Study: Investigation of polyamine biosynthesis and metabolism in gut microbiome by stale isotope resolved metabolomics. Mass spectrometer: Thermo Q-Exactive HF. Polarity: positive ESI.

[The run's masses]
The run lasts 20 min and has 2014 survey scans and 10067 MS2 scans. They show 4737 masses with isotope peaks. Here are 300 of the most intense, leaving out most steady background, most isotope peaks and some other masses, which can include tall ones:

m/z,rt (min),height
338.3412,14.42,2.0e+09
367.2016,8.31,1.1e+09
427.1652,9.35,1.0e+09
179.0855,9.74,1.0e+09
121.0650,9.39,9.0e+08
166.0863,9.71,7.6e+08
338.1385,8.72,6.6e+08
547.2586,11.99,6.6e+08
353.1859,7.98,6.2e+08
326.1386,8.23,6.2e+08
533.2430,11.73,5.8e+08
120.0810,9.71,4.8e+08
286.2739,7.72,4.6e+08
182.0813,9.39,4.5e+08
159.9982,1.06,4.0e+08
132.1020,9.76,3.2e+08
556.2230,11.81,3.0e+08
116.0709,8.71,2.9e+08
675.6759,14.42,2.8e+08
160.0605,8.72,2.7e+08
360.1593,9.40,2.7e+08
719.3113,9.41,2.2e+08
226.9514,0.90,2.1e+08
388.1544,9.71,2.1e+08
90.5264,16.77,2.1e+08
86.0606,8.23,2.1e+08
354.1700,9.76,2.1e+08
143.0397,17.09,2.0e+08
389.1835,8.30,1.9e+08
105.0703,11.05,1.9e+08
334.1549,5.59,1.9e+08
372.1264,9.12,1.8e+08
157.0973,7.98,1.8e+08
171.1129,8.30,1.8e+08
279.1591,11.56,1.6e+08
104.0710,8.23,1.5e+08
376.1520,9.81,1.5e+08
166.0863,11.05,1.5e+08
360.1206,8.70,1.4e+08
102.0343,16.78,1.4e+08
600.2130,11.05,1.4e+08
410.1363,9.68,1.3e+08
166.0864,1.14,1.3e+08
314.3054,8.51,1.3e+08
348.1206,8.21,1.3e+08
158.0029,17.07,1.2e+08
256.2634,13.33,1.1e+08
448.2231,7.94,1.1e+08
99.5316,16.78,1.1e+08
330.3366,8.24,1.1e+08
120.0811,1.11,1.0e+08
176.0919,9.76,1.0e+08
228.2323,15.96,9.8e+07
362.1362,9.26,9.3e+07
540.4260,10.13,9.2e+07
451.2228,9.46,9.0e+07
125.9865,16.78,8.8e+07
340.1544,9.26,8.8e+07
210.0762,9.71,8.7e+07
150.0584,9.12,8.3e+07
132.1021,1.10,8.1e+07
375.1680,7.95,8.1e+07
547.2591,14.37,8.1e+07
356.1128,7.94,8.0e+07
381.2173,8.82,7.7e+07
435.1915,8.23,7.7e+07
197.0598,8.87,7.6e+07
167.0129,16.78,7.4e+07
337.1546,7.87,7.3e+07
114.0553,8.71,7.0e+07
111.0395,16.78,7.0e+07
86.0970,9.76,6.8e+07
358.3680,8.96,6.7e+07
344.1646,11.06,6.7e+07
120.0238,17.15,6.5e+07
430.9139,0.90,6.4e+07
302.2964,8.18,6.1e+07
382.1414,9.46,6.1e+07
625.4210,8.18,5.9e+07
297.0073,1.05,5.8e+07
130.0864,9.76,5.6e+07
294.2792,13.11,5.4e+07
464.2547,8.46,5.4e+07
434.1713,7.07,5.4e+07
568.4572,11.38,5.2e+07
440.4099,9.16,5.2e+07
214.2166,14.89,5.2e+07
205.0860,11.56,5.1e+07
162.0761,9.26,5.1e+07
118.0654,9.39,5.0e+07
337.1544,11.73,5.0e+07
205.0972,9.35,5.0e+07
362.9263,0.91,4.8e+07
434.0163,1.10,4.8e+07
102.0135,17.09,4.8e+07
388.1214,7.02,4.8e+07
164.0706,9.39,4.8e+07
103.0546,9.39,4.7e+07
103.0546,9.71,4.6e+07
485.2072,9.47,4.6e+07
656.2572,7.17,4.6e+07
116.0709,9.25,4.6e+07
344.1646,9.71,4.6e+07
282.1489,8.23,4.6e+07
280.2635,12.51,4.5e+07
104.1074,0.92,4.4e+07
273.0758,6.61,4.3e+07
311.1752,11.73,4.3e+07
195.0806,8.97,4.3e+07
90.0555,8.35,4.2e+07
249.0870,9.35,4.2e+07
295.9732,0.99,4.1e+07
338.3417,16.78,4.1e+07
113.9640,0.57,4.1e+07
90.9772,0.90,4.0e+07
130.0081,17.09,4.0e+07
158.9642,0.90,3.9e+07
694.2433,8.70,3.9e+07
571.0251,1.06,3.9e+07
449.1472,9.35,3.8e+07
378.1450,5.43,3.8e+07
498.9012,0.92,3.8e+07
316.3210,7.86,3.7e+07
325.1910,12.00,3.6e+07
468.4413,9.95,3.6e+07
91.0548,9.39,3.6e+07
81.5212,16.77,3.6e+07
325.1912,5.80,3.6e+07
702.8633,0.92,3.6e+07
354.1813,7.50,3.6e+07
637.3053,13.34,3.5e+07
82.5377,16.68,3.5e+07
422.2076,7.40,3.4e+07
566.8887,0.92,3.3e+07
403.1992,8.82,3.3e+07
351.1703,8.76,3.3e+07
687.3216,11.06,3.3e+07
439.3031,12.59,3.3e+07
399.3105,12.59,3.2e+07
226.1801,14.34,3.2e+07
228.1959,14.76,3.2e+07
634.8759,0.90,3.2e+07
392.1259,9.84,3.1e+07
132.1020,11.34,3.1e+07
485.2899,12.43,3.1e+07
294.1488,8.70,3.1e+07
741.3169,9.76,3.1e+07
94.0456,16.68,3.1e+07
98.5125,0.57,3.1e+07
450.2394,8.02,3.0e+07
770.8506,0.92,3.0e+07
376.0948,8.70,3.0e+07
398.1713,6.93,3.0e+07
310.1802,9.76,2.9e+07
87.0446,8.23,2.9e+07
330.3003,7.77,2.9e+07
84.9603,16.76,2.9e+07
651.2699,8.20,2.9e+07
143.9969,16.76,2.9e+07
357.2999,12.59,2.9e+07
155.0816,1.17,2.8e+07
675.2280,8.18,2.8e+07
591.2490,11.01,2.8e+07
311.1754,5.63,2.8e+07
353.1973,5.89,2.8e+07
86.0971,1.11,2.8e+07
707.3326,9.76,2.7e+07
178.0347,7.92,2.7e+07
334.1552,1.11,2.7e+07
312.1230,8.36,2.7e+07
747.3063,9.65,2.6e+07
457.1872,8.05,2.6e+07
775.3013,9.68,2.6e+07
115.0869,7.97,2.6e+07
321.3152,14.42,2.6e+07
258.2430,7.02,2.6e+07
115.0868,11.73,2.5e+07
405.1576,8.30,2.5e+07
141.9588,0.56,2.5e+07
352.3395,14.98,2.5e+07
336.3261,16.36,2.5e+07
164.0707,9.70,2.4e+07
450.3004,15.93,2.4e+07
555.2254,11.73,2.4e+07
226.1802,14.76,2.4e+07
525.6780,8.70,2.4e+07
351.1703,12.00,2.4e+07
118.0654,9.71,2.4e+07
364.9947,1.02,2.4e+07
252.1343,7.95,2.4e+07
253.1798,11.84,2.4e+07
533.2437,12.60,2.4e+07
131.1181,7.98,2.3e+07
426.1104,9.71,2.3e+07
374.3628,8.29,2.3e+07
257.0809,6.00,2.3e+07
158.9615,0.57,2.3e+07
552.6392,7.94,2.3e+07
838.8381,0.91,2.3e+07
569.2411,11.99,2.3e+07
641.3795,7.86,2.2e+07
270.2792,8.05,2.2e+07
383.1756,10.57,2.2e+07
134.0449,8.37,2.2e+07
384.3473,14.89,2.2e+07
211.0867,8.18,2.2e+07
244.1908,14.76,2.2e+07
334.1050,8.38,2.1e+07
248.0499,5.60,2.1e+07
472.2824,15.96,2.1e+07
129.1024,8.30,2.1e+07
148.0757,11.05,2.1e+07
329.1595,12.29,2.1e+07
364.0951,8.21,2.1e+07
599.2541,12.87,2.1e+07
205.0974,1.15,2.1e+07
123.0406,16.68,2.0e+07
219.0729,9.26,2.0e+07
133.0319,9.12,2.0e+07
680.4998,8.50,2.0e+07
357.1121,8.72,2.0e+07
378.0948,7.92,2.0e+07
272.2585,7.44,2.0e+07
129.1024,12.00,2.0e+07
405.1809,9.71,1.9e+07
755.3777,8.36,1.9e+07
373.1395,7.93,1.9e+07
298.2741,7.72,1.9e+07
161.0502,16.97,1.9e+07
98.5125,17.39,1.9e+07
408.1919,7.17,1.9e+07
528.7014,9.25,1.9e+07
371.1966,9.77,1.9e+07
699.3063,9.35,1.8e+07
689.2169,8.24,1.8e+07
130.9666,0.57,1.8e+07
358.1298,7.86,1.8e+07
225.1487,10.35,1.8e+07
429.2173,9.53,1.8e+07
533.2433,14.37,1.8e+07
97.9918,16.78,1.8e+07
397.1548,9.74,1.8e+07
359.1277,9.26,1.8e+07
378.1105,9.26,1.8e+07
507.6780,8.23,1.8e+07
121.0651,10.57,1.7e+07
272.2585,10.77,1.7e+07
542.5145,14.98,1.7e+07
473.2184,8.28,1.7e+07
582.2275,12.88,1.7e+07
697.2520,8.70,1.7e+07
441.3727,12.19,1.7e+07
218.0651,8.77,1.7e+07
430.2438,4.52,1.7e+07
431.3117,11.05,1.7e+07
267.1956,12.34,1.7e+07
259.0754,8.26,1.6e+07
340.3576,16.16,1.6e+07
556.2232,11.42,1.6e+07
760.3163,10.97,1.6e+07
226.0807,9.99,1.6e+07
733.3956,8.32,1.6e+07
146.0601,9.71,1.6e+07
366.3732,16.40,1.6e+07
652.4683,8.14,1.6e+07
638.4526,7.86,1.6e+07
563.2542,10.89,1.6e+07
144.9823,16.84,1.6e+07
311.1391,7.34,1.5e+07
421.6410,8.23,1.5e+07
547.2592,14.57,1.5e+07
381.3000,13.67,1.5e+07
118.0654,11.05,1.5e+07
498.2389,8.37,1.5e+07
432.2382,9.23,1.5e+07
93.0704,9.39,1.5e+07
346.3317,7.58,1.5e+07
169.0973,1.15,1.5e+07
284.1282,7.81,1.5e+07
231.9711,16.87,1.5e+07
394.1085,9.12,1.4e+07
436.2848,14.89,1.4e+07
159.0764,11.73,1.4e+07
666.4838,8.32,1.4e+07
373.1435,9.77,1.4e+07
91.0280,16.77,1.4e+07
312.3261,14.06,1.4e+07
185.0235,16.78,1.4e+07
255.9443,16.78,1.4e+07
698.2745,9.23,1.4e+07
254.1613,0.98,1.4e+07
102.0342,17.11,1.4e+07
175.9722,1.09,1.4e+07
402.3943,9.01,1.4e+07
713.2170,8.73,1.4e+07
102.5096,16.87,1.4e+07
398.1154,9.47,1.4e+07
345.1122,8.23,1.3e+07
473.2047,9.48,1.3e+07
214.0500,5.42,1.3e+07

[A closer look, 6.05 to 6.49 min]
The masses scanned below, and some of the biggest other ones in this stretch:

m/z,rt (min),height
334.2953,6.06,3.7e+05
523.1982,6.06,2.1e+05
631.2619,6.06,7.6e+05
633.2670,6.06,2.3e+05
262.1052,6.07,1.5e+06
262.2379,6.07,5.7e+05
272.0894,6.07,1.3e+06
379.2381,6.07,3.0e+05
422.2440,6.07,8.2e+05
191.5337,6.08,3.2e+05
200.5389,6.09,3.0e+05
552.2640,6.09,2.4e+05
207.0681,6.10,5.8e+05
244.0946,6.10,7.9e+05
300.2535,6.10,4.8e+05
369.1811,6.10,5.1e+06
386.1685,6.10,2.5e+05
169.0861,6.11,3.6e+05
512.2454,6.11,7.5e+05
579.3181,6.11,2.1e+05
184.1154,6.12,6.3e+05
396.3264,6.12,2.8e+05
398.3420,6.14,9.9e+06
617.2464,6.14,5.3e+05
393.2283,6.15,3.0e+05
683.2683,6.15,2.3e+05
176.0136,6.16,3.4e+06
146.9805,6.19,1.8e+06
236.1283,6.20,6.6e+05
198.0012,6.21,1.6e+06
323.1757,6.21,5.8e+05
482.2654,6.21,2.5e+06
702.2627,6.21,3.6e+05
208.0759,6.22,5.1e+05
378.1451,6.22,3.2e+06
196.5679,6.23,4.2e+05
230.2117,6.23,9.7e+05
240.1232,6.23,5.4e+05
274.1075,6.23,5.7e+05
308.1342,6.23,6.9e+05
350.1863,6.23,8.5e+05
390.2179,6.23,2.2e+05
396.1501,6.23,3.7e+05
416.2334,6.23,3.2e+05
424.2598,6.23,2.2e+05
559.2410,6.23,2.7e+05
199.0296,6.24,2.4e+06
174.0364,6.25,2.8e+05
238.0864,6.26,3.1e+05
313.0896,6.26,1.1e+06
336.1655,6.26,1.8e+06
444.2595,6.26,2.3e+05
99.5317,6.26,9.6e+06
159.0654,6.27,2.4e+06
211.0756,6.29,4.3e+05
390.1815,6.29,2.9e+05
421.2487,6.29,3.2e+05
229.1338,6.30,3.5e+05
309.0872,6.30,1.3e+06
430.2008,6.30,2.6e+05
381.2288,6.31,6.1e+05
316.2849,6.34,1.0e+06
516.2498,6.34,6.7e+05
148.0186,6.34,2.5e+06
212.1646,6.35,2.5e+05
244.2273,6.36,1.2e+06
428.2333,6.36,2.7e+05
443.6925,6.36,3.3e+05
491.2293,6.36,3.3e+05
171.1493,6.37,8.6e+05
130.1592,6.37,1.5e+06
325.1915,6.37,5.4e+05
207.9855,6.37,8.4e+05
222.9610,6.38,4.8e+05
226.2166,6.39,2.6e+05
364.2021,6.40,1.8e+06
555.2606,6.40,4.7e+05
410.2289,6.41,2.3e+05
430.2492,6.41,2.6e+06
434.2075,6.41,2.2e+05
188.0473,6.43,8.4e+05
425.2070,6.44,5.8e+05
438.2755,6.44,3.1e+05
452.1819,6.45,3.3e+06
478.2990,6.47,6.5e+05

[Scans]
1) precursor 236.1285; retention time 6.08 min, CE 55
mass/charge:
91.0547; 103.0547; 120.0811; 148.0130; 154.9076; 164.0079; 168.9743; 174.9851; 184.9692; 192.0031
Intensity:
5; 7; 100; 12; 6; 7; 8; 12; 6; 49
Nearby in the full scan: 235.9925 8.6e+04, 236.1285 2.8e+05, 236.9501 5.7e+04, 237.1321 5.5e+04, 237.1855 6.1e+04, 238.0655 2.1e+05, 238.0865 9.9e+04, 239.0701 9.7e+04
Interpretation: Likely formula C13H17NO3 ([M+H]+, ion C13H18NO3+). Likely class: Carboxylic acids and derivatives.
Peaks: 120.0811 C8H10N+; 103.0547 C8H7+; 91.0547 C7H7+

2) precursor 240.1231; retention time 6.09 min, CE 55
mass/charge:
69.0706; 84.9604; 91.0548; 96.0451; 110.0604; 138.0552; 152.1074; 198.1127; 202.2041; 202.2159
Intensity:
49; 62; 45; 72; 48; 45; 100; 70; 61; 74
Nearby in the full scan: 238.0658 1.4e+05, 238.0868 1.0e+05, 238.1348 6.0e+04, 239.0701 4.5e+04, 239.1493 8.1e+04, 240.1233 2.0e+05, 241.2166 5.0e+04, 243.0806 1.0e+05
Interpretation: Likely formula C12H17NO4 ([M+H]+, ion C12H18NO4+). Likely class: Carboxylic acids and derivatives.
Peaks: 198.1127 C10H16NO3+ loss of C2H2O; 152.1074 C9H14NO+ loss of C3H4O3; 138.0552 C7H8NO2+; 110.0604 C6H8NO+; 96.0451 C5H6NO+; 91.0548 C7H7+; 69.0706 C5H9+

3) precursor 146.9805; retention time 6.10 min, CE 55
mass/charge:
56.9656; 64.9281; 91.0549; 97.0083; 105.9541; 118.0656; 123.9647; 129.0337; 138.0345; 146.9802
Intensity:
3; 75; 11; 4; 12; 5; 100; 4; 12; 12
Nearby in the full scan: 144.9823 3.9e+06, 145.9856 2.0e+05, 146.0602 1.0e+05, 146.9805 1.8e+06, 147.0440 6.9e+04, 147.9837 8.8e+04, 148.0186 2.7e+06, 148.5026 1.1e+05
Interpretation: Reads as inorganic or metal-containing ion.

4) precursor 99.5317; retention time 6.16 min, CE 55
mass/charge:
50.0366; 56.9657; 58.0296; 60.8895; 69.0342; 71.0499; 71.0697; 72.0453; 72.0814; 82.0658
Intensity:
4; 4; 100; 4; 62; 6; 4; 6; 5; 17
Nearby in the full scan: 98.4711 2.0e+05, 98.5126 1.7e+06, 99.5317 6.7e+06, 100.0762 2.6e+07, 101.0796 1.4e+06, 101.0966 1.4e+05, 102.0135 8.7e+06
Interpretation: Unassigned. The spectrum may be mixed.

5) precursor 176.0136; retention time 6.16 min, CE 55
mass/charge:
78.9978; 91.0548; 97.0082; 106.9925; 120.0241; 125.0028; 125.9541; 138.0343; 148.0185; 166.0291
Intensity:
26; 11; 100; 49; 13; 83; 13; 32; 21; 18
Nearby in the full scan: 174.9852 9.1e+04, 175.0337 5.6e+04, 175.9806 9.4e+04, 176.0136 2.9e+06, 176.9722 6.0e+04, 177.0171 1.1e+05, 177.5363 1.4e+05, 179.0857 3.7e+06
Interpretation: Best ion formula, uncertain: C12H2NO+. May be an in-source fragment.

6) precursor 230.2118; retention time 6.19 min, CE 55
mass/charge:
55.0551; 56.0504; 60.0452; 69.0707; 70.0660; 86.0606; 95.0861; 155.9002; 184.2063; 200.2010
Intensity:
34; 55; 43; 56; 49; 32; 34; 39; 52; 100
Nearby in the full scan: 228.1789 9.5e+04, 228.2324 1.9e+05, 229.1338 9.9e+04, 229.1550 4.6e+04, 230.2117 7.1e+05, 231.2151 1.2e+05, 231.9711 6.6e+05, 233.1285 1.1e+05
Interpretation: The ion is C13H28NO2+.
Peaks: 200.2010 C12H26NO+ loss of CH2O; 184.2063 C12H26N+ loss of CH2O2; 95.0861 C7H11+; 86.0606 C4H8NO+; 70.0660 C4H8N+; 69.0707 C5H9+; 60.0452 C2H6NO+; 56.0504 C3H6N+; 55.0551 C4H7+

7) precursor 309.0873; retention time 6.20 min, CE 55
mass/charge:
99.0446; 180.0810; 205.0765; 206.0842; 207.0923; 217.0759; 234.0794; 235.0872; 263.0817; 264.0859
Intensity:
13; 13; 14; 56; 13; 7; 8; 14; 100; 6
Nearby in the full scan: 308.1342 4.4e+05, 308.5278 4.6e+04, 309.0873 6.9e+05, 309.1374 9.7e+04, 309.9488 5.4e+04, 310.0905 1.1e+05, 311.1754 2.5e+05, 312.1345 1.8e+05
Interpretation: The ion is C17H13N2O4+. Likely class: Harmala alkaloids.
Peaks: 235.0872 C15H11N2O+ loss of C2H2O3; 207.0923 C14H11N2+; 206.0842 C14H10N2+•; 205.0765 C14H9N2+; 180.0810 C13H10N+; 99.0446 C5H7O2+

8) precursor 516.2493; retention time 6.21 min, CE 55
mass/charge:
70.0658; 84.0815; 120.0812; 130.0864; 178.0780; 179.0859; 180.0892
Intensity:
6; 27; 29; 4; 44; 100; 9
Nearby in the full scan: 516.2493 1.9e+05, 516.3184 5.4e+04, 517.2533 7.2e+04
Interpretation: Tentatively CNCCCC(NC(=O)C(Cc1ccccc1)NC(=O)OCC1c2ccccc2-c2ccccc21)C(=O)O or a related isomer (C30H33N3O5, [M+H]+).
Peaks: 179.0859 C14H11+; 178.0780 C14H10+•; 130.0864 C6H12NO2+; 120.0812 C8H10N+; 84.0815 C5H10N+; 70.0658 C4H8N+

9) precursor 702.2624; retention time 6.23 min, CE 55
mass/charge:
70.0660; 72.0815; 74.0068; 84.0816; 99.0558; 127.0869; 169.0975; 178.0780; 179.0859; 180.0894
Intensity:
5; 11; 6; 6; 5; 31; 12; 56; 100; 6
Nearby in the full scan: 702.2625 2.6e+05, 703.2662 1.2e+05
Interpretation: Low-mass fragments fit 127.0869 C6H11N2O+, 84.0816 C5H10N+, 72.0815 C4H10N+, 70.0660 C4H8N+.

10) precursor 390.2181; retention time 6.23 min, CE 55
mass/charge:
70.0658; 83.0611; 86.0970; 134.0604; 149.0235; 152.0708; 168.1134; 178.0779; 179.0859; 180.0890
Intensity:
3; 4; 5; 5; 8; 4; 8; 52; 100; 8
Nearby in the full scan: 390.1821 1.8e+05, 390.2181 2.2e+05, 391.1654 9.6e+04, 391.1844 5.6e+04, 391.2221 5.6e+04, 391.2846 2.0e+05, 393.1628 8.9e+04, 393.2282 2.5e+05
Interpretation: Low-mass fragments fit 168.1134 C8H14N3O+, 86.0970 C5H12N+.

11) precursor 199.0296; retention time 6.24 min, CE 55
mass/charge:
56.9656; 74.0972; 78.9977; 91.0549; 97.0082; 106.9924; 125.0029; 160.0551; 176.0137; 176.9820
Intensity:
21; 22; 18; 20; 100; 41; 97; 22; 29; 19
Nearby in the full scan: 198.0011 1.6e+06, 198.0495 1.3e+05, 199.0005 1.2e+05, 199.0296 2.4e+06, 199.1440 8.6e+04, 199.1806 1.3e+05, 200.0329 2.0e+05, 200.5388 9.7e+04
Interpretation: No annotation.

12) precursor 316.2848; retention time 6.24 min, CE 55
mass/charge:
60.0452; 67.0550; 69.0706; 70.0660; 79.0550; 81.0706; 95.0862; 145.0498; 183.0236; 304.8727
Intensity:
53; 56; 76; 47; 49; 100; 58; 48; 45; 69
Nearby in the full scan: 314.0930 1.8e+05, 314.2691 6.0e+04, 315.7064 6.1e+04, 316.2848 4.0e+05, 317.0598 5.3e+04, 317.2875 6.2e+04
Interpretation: Likely formula C18H37NO3 ([M+H]+, ion C18H38NO3+).
Peaks: 95.0862 C7H11+; 81.0706 C6H9+; 79.0550 C6H7+; 70.0660 C4H8N+; 69.0706 C5H9+; 67.0550 C5H7+; 60.0452 C2H6NO+

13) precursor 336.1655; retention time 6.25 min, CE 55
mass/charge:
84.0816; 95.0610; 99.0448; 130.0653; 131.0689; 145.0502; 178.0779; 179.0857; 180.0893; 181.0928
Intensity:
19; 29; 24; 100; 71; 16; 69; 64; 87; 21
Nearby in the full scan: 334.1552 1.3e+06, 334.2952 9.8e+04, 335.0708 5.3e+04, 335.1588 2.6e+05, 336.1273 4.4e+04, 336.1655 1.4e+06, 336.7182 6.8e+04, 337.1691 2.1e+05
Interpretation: Low-mass fragments fit 145.0502 C6H9O4+, 130.0653 C9H8N+, 99.0448 C5H7O2+, 95.0610 C5H7N2+, 84.0816 C5H10N+. Often a marker: 130.0653 (indole methylene), 84.0816 (lysine or pipecolate immonium); isomers are possible.

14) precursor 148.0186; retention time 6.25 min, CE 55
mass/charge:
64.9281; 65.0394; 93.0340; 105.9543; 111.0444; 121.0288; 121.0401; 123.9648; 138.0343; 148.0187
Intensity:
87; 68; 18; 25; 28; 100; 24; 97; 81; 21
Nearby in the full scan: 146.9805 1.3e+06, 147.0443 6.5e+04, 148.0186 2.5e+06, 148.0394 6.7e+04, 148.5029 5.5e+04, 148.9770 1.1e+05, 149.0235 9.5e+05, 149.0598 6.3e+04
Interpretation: Low-mass fragments fit 65.0394 C5H5+.

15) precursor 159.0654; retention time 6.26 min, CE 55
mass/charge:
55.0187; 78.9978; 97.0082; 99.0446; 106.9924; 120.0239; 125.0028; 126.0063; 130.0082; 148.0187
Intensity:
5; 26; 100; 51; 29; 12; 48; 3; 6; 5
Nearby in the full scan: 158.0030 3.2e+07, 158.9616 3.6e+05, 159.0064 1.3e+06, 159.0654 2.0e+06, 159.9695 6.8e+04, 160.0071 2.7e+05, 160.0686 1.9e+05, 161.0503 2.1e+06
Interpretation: Best ion formula, uncertain: C7H11O4+. Much of the strong signal is not assigned to this ion.

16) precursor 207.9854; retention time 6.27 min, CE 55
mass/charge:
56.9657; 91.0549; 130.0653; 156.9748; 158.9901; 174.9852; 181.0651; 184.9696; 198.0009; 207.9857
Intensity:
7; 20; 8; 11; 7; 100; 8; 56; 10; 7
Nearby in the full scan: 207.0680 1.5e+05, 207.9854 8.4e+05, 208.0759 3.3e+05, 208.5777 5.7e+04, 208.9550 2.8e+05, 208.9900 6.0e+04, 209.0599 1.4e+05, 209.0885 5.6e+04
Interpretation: Reads as inorganic or metal-containing ion.

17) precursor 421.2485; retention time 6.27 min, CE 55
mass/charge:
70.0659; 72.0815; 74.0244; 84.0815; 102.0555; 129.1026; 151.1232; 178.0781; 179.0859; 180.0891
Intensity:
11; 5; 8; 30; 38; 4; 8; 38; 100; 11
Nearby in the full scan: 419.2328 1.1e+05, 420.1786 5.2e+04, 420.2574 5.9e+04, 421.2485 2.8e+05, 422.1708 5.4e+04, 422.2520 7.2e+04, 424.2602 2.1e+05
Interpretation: Best ion formula, uncertain: C26H33N2O3+.
Peaks: 179.0859 C14H11+; 178.0781 C14H10+•; 151.1232 C9H15N2+; 102.0555 C4H8NO2+; 84.0815 C5H10N+; 74.0244 C2H4NO2+; 72.0815 C4H10N+; 70.0659 C4H8N+

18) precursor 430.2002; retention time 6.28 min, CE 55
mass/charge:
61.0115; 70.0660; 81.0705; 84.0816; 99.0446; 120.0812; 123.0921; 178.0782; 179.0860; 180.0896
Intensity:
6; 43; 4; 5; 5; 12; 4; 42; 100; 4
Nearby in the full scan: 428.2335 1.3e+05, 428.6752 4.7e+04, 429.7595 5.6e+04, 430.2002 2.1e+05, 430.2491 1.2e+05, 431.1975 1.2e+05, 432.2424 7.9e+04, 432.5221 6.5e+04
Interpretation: Low-mass fragments fit 120.0812 C8H10N+, 99.0446 C5H7O2+, 84.0816 C5H10N+, 70.0660 C4H8N+. Often a marker: 70.0660 (proline immonium); isomers are possible. Ranked ion formulas (unconfirmed): C27H28NO4+, score 0.10.

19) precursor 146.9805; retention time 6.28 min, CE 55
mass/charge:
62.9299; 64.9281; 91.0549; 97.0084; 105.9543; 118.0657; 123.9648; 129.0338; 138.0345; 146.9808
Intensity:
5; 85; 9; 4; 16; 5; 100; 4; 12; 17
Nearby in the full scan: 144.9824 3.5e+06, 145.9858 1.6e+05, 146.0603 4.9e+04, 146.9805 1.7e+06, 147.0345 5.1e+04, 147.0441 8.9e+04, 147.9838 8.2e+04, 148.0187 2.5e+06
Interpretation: Reads as inorganic or metal-containing ion.

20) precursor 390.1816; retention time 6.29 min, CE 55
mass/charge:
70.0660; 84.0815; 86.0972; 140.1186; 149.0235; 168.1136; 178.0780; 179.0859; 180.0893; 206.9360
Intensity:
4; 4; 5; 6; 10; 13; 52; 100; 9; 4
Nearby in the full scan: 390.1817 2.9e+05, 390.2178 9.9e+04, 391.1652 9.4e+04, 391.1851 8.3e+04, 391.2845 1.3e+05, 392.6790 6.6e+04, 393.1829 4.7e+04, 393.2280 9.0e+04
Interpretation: Best ion formula, uncertain: C23H24N3O3+.
Peaks: 179.0859 C14H11+; 178.0780 C14H10+•; 168.1136 C8H14N3O+; 149.0235 C8H5O3+; 140.1186 C7H14N3+; 86.0972 C5H12N+; 84.0815 C5H10N+

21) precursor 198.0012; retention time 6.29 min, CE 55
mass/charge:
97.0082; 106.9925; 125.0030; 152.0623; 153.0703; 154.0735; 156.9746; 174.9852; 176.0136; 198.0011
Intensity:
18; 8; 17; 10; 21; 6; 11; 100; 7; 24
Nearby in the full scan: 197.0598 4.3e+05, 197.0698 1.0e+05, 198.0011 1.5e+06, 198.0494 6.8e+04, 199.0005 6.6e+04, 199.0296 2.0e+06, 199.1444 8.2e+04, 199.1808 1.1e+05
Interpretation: Probably not a sample metabolite as such: calcium adduct ion, CaC5H8N3OS+.

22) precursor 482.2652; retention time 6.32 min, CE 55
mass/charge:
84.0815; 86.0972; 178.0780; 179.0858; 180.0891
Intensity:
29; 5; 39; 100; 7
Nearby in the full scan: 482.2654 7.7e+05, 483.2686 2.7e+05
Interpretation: Best ion formula, uncertain: C27H36N3O5+.
Peaks: 179.0858 C14H11+; 178.0780 C14H10+•; 86.0972 C5H12N+; 84.0815 C5H10N+

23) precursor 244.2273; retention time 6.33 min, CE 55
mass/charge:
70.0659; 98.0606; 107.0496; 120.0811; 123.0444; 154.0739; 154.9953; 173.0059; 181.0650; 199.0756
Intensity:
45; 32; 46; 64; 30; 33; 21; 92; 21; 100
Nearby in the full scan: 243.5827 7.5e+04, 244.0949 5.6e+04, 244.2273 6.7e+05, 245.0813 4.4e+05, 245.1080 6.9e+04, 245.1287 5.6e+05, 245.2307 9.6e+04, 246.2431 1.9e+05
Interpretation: Low-mass fragments fit 70.0659 C4H8N+. Often a marker: 70.0659 (proline immonium); isomers are possible.

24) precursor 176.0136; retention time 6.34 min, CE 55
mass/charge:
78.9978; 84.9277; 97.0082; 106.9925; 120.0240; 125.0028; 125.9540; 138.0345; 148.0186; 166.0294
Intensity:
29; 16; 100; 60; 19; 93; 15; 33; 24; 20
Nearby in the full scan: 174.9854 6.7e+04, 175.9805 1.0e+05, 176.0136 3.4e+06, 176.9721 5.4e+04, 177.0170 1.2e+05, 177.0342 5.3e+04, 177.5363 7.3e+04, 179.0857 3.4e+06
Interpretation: Neutral losses: CO to 148.0186.

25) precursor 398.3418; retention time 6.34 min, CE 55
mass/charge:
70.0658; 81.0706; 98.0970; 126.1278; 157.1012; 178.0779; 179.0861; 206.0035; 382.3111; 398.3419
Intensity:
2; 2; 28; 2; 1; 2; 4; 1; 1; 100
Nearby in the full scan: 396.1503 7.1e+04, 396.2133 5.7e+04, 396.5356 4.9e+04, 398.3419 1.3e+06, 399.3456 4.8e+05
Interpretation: Tentatively Solanidine, CC1CCC2C(C)C3C(CC4C5CC=C6CC(O)CCC6(C)C5CCC43C)N2C1 or a related isomer (C27H43NO, [M+H]+). Likely class: Steroids and steroid derivatives.
Peaks: 398.3419 precursor; 382.3111 C26H40NO+ loss of CH4; 179.0861 C14H11+; 157.1012 C12H13+; 126.1278 C8H16N+; 98.0970 C6H12N+; 81.0706 C6H9+; 70.0658 C4H8N+
Ranked candidates for C27H43NO [M+H]+: Solanidine, CC1CCC2C(C)C3C(CC4C5CC=C6CC(O)CCC6(C)C5CCC43C)N2C1 (0.46); CC1CCC2C(C)C3(C)C4CCC5C(CC=C6CC(O)CCC65C)C4CC3N2C1 (0.07); CC1CCC2C(C)C3CCC4C5CC=C6CC(O)CCC6(C)C5CCC34CN2C1 (0.06); Veralinine, CC1CCC(C(C)C2(C)CCC3C2=CCC2C3CC=C3CC(O)CCC32C)NC1 (0.05); CC1CCC2C(C)C3CCC4C(CC5C4CC=C4CC(O)CCC45C)C3CN2C1 (0.04); something else (0.32)

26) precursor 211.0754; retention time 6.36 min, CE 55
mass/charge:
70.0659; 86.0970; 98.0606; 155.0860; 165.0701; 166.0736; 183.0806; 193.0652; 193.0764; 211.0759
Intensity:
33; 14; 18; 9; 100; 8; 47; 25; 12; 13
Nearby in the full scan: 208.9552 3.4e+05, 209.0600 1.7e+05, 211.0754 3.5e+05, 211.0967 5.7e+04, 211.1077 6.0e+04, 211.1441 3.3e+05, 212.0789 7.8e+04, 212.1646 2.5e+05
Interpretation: Neutral losses: CO to 183.0806, CH2O2 to 165.0701. Low-mass fragments fit 155.0860 C12H11+, 86.0970 C5H12N+, 70.0659 C4H8N+. Often a marker: 70.0659 (proline immonium); isomers are possible. The spectrum may be mixed.

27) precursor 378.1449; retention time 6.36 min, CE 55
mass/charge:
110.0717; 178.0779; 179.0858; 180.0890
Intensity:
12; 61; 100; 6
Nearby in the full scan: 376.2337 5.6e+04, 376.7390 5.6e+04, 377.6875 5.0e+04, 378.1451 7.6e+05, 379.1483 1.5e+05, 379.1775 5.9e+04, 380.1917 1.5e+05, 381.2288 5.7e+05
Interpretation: Likely formula C21H19N3O4 ([M+H]+, ion C21H20N3O4+).
Peaks: 179.0858 C14H11+; 178.0779 C14H10+•; 110.0717 C5H8N3+
Ranked candidates for C21H19N3O4 [M+H]+: O=C(NC(Cc1cnc[nH]1)C(=O)O)OCC1c2ccccc2-c2ccccc21 (0.55); NC(Cc1cnc[nH]1)(C(=O)O)C(=O)OCC1c2ccccc2-c2ccccc21 (0.04); O=C(NC(Cc1ccn[nH]1)C(=O)O)OCC1c2ccccc2-c2ccccc21 (0.04); O=C(NC(Cn1cccn1)C(=O)O)OCC1c2ccccc2-c2ccccc21 (0.03); something else (0.34)

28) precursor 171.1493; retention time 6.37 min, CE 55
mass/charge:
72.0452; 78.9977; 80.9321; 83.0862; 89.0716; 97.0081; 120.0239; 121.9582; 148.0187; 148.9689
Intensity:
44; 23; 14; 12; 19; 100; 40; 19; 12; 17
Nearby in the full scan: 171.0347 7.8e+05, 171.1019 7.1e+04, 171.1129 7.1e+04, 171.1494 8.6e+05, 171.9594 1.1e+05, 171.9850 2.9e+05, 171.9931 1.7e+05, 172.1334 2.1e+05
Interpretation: Best ion formula, uncertain: C9H19N2O+. Much of the strong signal is not assigned to this ion. The spectrum may be mixed.

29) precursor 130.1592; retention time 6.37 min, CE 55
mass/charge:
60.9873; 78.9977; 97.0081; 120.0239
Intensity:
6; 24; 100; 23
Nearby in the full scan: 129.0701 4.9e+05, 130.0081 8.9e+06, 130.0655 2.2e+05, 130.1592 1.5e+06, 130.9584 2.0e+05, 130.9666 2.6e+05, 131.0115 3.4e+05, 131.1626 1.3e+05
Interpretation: Best ion formula, uncertain: C8H20N+. Much of the strong signal is not assigned to this ion. The spectrum may be mixed.

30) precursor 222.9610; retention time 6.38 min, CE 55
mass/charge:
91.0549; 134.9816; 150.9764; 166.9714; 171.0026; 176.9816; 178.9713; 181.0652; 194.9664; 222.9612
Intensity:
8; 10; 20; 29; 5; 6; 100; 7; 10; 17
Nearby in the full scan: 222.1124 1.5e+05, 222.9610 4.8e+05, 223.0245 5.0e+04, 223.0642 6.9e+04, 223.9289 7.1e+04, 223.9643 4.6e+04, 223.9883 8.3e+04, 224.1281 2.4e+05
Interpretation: Reads as inorganic or metal-containing ion.

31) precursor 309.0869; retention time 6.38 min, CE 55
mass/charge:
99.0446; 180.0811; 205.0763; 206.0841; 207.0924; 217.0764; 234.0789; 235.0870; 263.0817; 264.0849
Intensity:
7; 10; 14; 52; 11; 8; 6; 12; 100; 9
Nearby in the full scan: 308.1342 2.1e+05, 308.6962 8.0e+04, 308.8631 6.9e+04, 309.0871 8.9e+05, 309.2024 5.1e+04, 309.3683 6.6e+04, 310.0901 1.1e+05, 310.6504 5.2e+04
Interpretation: Likely formula C17H12N2O4 ([M+H]+, ion C17H13N2O4+).

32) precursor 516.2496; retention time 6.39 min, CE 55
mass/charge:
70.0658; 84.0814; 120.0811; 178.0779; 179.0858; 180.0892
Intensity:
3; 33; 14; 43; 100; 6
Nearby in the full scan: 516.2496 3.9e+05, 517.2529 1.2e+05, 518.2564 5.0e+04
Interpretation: Tentatively CNCCCC(NC(=O)C(Cc1ccccc1)NC(=O)OCC1c2ccccc2-c2ccccc21)C(=O)O or a related isomer (C30H33N3O5, [M+H]+).
Peaks: 179.0858 C14H11+; 178.0779 C14H10+•; 120.0811 C8H10N+; 84.0814 C5H10N+

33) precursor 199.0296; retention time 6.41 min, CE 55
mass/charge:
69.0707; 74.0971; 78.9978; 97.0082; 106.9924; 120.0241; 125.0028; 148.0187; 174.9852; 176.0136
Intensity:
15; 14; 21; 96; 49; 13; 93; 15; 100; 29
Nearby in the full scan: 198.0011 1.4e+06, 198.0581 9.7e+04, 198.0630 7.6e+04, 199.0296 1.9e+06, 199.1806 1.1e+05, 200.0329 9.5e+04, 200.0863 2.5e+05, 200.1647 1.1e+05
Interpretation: No annotation.

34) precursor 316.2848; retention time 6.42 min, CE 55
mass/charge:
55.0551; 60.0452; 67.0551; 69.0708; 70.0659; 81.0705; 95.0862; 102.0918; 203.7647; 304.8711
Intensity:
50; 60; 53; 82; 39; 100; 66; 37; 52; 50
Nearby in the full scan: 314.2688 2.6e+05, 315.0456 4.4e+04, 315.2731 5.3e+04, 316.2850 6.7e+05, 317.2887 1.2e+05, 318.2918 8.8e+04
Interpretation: Likely formula C18H37NO3 ([M+H]+, ion C18H38NO3+).
Peaks: 102.0918 C5H12NO+; 95.0862 C7H11+; 81.0705 C6H9+; 70.0659 C4H8N+; 69.0708 C5H9+; 67.0551 C5H7+; 60.0452 C2H6NO+; 55.0551 C4H7+

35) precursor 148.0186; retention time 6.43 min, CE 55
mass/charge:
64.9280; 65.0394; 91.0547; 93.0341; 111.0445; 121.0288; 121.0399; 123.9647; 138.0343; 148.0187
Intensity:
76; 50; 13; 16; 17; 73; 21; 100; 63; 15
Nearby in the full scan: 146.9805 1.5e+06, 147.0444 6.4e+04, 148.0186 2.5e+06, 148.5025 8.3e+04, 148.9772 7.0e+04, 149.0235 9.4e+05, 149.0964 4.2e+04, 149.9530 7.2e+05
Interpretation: Low-mass fragments fit 65.0394 C5H5+.

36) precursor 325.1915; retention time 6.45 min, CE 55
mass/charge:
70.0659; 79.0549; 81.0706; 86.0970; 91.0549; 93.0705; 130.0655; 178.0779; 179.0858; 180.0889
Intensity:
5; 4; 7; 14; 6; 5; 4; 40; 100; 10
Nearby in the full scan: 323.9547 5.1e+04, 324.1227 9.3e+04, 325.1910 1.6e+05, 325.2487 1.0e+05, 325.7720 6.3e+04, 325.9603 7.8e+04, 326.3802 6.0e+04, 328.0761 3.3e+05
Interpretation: The ion is C20H25N2O2+. Likely class: Fluorenes.
Peaks: 179.0858 C14H11+; 178.0779 C14H10+•; 93.0705 C7H9+; 91.0549 C7H7+; 86.0970 C5H12N+; 81.0706 C6H9+; 70.0659 C4H8N+

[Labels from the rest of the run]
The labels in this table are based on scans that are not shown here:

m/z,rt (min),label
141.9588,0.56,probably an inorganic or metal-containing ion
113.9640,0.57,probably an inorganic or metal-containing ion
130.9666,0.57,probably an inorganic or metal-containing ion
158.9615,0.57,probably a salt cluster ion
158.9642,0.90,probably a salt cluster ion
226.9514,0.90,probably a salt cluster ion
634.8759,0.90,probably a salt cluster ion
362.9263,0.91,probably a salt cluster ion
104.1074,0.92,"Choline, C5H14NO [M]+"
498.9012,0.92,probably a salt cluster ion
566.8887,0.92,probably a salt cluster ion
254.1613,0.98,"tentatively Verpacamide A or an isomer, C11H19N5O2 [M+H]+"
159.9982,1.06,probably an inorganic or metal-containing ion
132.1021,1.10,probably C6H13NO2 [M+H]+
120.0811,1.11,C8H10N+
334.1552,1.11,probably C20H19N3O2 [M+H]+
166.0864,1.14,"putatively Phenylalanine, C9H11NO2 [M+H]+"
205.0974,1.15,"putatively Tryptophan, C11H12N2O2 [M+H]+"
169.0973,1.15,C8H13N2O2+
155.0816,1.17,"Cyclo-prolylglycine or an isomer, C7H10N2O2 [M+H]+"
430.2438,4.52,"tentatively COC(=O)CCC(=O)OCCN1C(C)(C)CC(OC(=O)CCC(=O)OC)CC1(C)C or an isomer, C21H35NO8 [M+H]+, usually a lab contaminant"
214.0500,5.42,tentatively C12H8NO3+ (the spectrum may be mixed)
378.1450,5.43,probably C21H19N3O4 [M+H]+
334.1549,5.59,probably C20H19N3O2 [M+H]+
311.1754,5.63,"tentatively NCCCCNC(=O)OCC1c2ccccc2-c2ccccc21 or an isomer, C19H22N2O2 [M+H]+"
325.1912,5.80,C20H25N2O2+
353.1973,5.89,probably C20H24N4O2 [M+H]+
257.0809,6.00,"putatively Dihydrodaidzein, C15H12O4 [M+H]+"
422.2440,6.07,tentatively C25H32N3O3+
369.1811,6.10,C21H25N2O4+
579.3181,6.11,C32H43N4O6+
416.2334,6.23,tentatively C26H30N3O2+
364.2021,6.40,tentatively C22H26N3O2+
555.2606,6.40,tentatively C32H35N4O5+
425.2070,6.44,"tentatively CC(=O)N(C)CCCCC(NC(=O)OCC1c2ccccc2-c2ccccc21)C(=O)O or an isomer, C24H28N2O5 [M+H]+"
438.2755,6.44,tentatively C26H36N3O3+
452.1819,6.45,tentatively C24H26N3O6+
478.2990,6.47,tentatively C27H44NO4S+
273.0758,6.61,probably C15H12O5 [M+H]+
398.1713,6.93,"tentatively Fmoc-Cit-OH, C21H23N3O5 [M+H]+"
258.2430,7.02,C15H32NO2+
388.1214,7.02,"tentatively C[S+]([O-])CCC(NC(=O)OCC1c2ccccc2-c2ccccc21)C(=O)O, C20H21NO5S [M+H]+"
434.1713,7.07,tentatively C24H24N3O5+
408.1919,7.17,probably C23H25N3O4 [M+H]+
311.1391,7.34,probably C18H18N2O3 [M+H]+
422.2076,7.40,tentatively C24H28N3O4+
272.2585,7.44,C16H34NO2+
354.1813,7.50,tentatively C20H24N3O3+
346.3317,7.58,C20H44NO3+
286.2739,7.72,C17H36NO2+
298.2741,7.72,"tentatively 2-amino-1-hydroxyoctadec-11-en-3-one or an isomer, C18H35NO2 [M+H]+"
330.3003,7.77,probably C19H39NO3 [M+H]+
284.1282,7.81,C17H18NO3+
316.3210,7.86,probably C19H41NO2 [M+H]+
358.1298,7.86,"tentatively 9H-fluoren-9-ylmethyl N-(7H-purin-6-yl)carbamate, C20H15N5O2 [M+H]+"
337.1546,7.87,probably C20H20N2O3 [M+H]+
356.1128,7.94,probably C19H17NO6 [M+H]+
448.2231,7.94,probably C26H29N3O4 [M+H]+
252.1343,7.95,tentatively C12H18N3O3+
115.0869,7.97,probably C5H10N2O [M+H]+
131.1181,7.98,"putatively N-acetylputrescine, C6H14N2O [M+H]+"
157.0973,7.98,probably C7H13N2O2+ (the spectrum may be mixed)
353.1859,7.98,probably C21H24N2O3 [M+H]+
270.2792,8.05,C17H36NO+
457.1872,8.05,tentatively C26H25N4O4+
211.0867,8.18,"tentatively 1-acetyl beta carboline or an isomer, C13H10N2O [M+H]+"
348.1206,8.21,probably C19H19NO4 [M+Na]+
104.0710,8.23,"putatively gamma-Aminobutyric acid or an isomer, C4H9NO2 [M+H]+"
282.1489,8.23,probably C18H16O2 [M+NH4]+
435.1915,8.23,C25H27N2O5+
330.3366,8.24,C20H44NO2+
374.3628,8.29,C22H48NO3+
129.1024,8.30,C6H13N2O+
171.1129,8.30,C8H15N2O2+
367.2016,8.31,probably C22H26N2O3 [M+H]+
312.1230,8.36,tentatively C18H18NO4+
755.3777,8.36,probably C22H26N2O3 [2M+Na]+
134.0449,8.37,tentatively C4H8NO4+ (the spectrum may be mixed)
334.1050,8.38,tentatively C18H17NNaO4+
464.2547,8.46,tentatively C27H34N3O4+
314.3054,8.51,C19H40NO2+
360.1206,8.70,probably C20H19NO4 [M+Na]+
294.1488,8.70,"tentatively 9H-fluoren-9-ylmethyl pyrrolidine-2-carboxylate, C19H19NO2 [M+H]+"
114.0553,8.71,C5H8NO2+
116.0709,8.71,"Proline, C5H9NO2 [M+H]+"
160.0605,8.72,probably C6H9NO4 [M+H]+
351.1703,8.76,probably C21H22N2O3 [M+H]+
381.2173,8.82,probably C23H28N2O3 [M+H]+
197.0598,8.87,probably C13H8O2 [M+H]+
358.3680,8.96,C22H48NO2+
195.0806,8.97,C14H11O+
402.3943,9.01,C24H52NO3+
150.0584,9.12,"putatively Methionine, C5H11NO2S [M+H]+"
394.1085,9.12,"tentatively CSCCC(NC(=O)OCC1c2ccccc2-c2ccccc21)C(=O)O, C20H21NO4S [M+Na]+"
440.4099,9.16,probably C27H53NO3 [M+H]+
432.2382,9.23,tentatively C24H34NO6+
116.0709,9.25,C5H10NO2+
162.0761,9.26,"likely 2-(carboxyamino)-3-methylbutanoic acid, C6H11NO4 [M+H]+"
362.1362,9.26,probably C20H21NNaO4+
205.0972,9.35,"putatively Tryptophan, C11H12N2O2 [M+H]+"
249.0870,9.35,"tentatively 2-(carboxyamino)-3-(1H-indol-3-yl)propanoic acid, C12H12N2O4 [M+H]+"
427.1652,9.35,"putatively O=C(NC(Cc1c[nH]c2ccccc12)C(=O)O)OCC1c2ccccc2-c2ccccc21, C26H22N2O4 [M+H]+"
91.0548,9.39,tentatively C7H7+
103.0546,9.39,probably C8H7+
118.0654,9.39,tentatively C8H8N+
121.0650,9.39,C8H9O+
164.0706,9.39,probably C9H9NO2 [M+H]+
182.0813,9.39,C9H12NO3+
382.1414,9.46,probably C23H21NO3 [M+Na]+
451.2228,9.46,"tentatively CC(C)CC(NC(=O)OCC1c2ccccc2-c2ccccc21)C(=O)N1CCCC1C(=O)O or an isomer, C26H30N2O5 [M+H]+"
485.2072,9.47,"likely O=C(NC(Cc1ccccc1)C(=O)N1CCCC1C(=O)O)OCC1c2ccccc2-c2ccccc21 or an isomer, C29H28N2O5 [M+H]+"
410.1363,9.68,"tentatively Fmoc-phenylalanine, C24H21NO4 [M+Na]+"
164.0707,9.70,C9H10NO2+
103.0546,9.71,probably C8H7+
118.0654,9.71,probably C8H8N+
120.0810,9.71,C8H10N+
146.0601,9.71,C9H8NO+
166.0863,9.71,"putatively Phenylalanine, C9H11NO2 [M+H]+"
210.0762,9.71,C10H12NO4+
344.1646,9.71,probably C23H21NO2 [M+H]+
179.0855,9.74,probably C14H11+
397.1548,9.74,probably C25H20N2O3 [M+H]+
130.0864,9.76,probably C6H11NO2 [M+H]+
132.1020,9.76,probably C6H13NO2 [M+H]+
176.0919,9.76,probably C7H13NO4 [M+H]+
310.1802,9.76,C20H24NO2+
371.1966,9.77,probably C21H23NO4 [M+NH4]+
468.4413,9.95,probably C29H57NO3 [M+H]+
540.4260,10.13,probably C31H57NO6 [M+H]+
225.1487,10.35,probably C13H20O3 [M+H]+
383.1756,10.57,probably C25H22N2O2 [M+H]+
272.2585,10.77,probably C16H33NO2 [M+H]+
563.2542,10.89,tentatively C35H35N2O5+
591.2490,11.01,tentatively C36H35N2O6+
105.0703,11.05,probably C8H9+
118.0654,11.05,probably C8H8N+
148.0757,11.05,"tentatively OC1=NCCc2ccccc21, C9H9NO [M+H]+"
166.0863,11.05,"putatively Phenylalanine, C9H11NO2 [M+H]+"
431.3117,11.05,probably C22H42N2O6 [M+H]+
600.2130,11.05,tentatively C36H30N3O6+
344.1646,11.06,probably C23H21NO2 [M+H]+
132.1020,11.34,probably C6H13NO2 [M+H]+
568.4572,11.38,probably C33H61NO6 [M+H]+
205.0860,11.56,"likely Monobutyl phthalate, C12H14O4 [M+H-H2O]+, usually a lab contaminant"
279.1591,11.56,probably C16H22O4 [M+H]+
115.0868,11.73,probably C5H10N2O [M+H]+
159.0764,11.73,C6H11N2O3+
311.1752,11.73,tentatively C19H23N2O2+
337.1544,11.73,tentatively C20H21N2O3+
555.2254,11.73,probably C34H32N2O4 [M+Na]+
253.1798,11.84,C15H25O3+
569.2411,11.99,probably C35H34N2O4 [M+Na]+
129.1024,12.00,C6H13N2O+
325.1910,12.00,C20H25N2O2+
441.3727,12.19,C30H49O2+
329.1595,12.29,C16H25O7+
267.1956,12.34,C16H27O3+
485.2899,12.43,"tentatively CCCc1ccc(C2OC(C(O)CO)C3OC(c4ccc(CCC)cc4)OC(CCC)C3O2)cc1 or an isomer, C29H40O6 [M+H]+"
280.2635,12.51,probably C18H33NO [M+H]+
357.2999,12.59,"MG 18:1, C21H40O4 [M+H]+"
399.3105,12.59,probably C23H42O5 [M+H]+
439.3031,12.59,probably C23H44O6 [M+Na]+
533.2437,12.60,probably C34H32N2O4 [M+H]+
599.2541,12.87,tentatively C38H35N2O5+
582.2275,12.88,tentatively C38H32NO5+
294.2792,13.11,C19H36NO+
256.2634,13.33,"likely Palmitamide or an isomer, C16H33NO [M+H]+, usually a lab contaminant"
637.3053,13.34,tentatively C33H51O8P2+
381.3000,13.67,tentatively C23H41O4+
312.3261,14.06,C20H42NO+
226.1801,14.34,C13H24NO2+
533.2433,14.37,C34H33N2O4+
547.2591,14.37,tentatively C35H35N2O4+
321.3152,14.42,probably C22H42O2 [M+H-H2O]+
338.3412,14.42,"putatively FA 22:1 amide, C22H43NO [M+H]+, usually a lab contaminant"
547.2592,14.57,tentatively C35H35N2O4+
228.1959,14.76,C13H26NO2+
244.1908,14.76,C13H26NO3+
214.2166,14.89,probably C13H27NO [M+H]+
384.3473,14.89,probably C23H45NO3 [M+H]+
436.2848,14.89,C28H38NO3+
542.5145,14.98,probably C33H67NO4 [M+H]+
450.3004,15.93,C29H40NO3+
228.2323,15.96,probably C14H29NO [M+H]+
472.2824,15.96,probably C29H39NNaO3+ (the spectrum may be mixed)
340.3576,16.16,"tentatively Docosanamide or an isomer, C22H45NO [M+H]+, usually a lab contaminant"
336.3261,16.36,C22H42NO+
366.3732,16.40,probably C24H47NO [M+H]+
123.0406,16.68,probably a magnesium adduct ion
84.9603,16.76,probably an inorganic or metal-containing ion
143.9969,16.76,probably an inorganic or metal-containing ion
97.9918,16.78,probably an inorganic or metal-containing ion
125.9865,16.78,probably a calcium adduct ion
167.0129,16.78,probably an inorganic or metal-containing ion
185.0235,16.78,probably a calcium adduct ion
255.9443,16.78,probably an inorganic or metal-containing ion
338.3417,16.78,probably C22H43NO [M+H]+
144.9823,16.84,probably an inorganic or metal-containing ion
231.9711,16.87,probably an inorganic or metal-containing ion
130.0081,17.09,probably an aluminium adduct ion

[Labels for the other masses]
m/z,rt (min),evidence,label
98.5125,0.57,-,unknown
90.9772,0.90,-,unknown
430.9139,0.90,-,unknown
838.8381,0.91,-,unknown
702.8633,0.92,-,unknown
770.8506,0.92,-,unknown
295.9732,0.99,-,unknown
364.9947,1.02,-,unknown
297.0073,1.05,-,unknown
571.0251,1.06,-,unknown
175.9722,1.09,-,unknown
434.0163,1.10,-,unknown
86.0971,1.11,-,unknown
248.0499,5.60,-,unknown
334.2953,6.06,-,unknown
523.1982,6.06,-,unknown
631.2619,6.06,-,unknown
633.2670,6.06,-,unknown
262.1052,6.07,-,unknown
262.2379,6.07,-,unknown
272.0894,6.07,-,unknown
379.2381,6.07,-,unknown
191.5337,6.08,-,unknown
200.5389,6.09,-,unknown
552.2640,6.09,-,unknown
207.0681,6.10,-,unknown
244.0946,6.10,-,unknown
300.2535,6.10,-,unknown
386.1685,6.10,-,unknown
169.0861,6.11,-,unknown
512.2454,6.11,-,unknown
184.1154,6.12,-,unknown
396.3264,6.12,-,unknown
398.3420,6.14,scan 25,"tentatively Solanidine or an isomer, C27H43NO [M+H]+"
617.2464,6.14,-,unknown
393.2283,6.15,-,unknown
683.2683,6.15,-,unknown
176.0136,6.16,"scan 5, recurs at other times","tentatively C12H2NO+ (perhaps background, or a peak's tail)"
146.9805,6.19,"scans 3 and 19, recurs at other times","probably an inorganic or metal-containing ion (perhaps background, or a peak's tail)"
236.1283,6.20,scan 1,probably C13H17NO3 [M+H]+
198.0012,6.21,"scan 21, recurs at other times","probably a calcium adduct ion (perhaps background, or a peak's tail)"
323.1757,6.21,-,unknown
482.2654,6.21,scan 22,tentatively C27H36N3O5+
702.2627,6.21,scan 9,unknown
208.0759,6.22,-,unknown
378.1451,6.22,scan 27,probably C21H19N3O4 [M+H]+
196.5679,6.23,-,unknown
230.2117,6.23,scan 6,C13H28NO2+
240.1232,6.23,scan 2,probably C12H17NO4 [M+H]+
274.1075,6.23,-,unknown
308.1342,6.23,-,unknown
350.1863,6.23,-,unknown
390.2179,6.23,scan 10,unknown
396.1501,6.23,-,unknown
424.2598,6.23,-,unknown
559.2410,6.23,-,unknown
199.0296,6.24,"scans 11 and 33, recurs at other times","unknown (perhaps background, or a peak's tail)"
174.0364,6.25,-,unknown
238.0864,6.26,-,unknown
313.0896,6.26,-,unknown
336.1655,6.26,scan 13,unknown
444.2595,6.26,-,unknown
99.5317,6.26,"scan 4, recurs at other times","unknown (perhaps background, or a peak's tail)"
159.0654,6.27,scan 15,tentatively C7H11O4+ (the spectrum may be mixed)
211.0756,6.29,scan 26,unknown
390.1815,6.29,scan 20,tentatively C23H24N3O3+
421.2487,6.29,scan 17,tentatively C26H33N2O3+
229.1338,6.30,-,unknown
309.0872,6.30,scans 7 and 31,probably C17H12N2O4 [M+H]+
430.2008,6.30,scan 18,unknown
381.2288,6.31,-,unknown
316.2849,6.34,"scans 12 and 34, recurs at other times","probably C18H37NO3 [M+H]+ (perhaps background, or a peak's tail)"
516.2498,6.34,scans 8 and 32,"tentatively CNCCCC(NC(=O)C(Cc1ccccc1)NC(=O)OCC1c2ccccc2-c2ccccc21)C(=O)O or an isomer, C30H33N3O5 [M+H]+"
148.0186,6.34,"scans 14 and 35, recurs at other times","unknown (perhaps background, or a peak's tail)"
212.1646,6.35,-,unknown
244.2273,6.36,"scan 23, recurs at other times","unknown (perhaps background, or a peak's tail)"
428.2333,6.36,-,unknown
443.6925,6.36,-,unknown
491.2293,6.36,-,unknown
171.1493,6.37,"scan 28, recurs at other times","tentatively C9H19N2O+ (the spectrum may be mixed) (perhaps background, or a peak's tail)"
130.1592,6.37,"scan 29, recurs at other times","tentatively C8H20N+ (the spectrum may be mixed) (perhaps background, or a peak's tail)"
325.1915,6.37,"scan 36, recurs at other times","C20H25N2O2+ (perhaps background, or a peak's tail)"
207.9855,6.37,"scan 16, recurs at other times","probably an inorganic or metal-containing ion (perhaps background, or a peak's tail)"
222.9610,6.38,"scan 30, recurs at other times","probably an inorganic or metal-containing ion (perhaps background, or a peak's tail)"
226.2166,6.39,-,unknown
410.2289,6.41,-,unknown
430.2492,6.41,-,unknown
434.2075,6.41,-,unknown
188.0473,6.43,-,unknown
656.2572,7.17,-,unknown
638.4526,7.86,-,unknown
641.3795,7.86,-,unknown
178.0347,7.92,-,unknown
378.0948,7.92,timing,probably [M+Na]+ of the molecule that gives 356.1128 (C19H17NO6)
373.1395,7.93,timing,probably [M+NH4]+ of the molecule that gives 356.1128 (C19H17NO6)
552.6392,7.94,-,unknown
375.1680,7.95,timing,probably [M+Na]+ of the molecule that gives 353.1859 (C21H24N2O3)
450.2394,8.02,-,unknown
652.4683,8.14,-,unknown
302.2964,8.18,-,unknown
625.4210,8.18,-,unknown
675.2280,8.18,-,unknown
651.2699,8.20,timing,probably [2M+H]+ of the molecule that gives 348.1206 (C19H19NO4)
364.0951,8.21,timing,probably [M+K]+ of the molecule that gives 348.1206 (C19H19NO4)
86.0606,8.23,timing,probably [M+H-H2O]+ of the molecule that gives 104.0710 (putatively gamma-Aminobutyric acid or an isomer)
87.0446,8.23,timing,probably [M+H-NH3]+ of the molecule that gives 104.0710 (putatively gamma-Aminobutyric acid or an isomer)
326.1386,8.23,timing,probably [M+H]+ of the molecule that gives 348.1206 (C19H19NO4)
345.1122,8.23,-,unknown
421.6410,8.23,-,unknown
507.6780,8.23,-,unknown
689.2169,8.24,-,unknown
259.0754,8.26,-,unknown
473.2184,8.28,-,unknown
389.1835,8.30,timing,probably [M+Na]+ of the molecule that gives 367.2016 (C22H26N2O3)
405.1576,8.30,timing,probably [M+K]+ of the molecule that gives 367.2016 (C22H26N2O3)
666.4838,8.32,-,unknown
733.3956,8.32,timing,probably [2M+H]+ of the molecule that gives 367.2016 (C22H26N2O3)
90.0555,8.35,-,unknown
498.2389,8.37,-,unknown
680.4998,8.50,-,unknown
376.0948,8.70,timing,probably [M+K]+ of the molecule that gives 360.1206 (C20H19NO4)
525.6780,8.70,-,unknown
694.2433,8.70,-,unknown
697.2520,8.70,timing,probably [2M+Na]+ of the molecule that gives 360.1206 (C20H19NO4)
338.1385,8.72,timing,probably [M+H]+ of the molecule that gives 360.1206 (C20H19NO4)
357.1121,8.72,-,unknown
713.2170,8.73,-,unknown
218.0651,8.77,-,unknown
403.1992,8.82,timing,probably [M+Na]+ of the molecule that gives 381.2173 (C23H28N2O3)
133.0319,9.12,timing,probably [M+H-NH3]+ of the molecule that gives 150.0584 (putatively Methionine)
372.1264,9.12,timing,probably [M+H]+ of the molecule that gives 394.1085 (tentatively CSCCC(NC(=O)OCC1c2ccccc2-c2ccccc21)C(=O)O)
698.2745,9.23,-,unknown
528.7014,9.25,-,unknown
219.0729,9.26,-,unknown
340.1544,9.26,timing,probably [M+H]+ of the molecule that gives 362.1362 (C20H21NO4)
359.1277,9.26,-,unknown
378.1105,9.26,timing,probably [M+K]+ of the molecule that gives 362.1362 (C20H21NO4)
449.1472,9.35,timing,probably [M+Na]+ of the molecule that gives 427.1652 (C26H22N2O4)
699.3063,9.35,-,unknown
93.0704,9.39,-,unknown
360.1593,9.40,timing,probably [M+H]+ of the molecule that gives 382.1414 (C23H21NO3)
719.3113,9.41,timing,probably [2M+H]+ of the molecule that gives 382.1414 (C23H21NO3)
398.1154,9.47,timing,probably [M+K]+ of the molecule that gives 382.1414 (C23H21NO3)
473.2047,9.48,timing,probably [M+Na]+ of the molecule that gives 451.2228 (C26H30N2O5)
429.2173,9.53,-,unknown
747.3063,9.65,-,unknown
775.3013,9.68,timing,probably [2M+H]+ of the molecule that gives 410.1363 (tentatively Fmoc-phenylalanine)
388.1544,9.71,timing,probably [M+H]+ of the molecule that gives 410.1363 (tentatively Fmoc-phenylalanine)
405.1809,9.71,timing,probably [M+NH4]+ of the molecule that gives 410.1363 (tentatively Fmoc-phenylalanine)
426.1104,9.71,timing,probably [M+K]+ of the molecule that gives 410.1363 (tentatively Fmoc-phenylalanine)
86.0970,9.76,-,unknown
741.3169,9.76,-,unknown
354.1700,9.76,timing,probably [M+H]+ of the molecule that gives 371.1966 (C21H23NO4)
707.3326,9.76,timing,probably [2M+H]+ of the molecule that gives 371.1966 (C21H23NO4)
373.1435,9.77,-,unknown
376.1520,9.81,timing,probably [M+Na]+ of the molecule that gives 371.1966 (C21H23NO4)
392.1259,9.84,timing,probably [M+K]+ of the molecule that gives 371.1966 (C21H23NO4)
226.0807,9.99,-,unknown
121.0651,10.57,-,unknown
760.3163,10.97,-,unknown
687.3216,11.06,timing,probably [2M+H]+ of the molecule that gives 344.1646 (C23H21NO2)
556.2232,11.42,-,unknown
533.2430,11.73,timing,probably [M+H]+ of the molecule that gives 555.2254 (C34H32N2O4)
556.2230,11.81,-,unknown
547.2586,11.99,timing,probably [M+H]+ of the molecule that gives 569.2411 (C35H34N2O4)
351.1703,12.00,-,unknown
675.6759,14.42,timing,"probably [2M+H]+ of the molecule that gives 338.3412 (putatively FA 22:1 amide), usually a lab contaminant"
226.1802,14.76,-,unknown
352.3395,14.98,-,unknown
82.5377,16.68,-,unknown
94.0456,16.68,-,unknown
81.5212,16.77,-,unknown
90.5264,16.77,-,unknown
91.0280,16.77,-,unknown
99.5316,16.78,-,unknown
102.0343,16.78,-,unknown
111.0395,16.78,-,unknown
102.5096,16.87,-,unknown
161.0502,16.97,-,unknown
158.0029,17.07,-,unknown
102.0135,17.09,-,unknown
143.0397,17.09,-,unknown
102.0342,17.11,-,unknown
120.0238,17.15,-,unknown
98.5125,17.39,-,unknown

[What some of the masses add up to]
- At 7.94 min, 3 masses probably come from one molecule, C19H17NO6: 356.1128 [M+H]+, 378.0948 [M+Na]+ and 373.1395 [M+NH4]+.
- At 7.98 min, 2 masses probably come from one molecule, C21H24N2O3: 353.1859 [M+H]+ and 375.1680 [M+Na]+.
- At 8.21 min, 4 masses probably come from one molecule, C19H19NO4: 348.1206 [M+Na]+, 326.1386 [M+H]+, 364.0951 [M+K]+ and 651.2699 [2M+H]+.
- At 8.23 min, 3 masses probably come from one molecule, putatively gamma-Aminobutyric acid or an isomer (C4H9NO2): 104.0710 [M+H]+, 86.0606 [M+H-H2O]+ and 87.0446 [M+H-NH3]+.
- At 8.31 min, 4 masses probably come from one molecule, C22H26N2O3: 367.2016 [M+H]+, 389.1835 [M+Na]+, 405.1576 [M+K]+ and 733.3956 [2M+H]+.
- At 8.70 min, 4 masses probably come from one molecule, C20H19NO4: 360.1206 [M+Na]+, 338.1385 [M+H]+, 376.0948 [M+K]+ and 697.2520 [2M+Na]+.
- At 8.82 min, 2 masses probably come from one molecule, C23H28N2O3: 381.2173 [M+H]+ and 403.1992 [M+Na]+.
- At 9.12 min, 2 masses probably come from one molecule, putatively Methionine (C5H11NO2S): 150.0584 [M+H]+ and 133.0319 [M+H-NH3]+.
- At 9.12 min, 2 masses probably come from one molecule, tentatively CSCCC(NC(=O)OCC1c2ccccc2-c2ccccc21)C(=O)O (C20H21NO4S): 394.1085 [M+Na]+ and 372.1264 [M+H]+.
- At 9.26 min, 3 masses probably come from one molecule, C20H21NO4: 362.1362 [M+Na]+, 340.1544 [M+H]+ and 378.1105 [M+K]+.
- At 9.35 min, 2 masses probably come from one molecule, putatively O=C(NC(Cc1c[nH]c2ccccc12)C(=O)O)OCC1c2ccccc2-c2ccccc21 (C26H22N2O4): 427.1652 [M+H]+ and 449.1472 [M+Na]+.
- At 9.46 min, 2 masses probably come from one molecule, tentatively CC(C)CC(NC(=O)OCC1c2ccccc2-c2ccccc21)C(=O)N1CCCC1C(=O)O or an isomer (C26H30N2O5): 451.2228 [M+H]+ and 473.2047 [M+Na]+.
- At 9.46 min, 4 masses probably come from one molecule, C23H21NO3: 382.1414 [M+Na]+, 360.1593 [M+H]+, 398.1154 [M+K]+ and 719.3113 [2M+H]+.
- At 9.68 min, 5 masses probably come from one molecule, tentatively Fmoc-phenylalanine (C24H21NO4): 410.1363 [M+Na]+, 388.1544 [M+H]+, 405.1809 [M+NH4]+, 426.1104 [M+K]+ and 775.3013 [2M+H]+.
- At 9.77 min, 5 masses probably come from one molecule, C21H23NO4: 371.1966 [M+NH4]+, 354.1700 [M+H]+, 376.1520 [M+Na]+, 392.1259 [M+K]+ and 707.3326 [2M+H]+.
- At 11.06 min, 2 masses probably come from one molecule, C23H21NO2: 344.1646 [M+H]+ and 687.3216 [2M+H]+.
- At 11.73 min, 2 masses probably come from one molecule, C34H32N2O4: 555.2254 [M+Na]+ and 533.2430 [M+H]+.
- At 11.99 min, 2 masses probably come from one molecule, C35H34N2O4: 569.2411 [M+Na]+ and 547.2586 [M+H]+.
- At 14.42 min, 2 masses probably come from one molecule, putatively FA 22:1 amide (C22H43NO), usually a lab contaminant: 338.3412 [M+H]+ and 675.6759 [2M+H]+.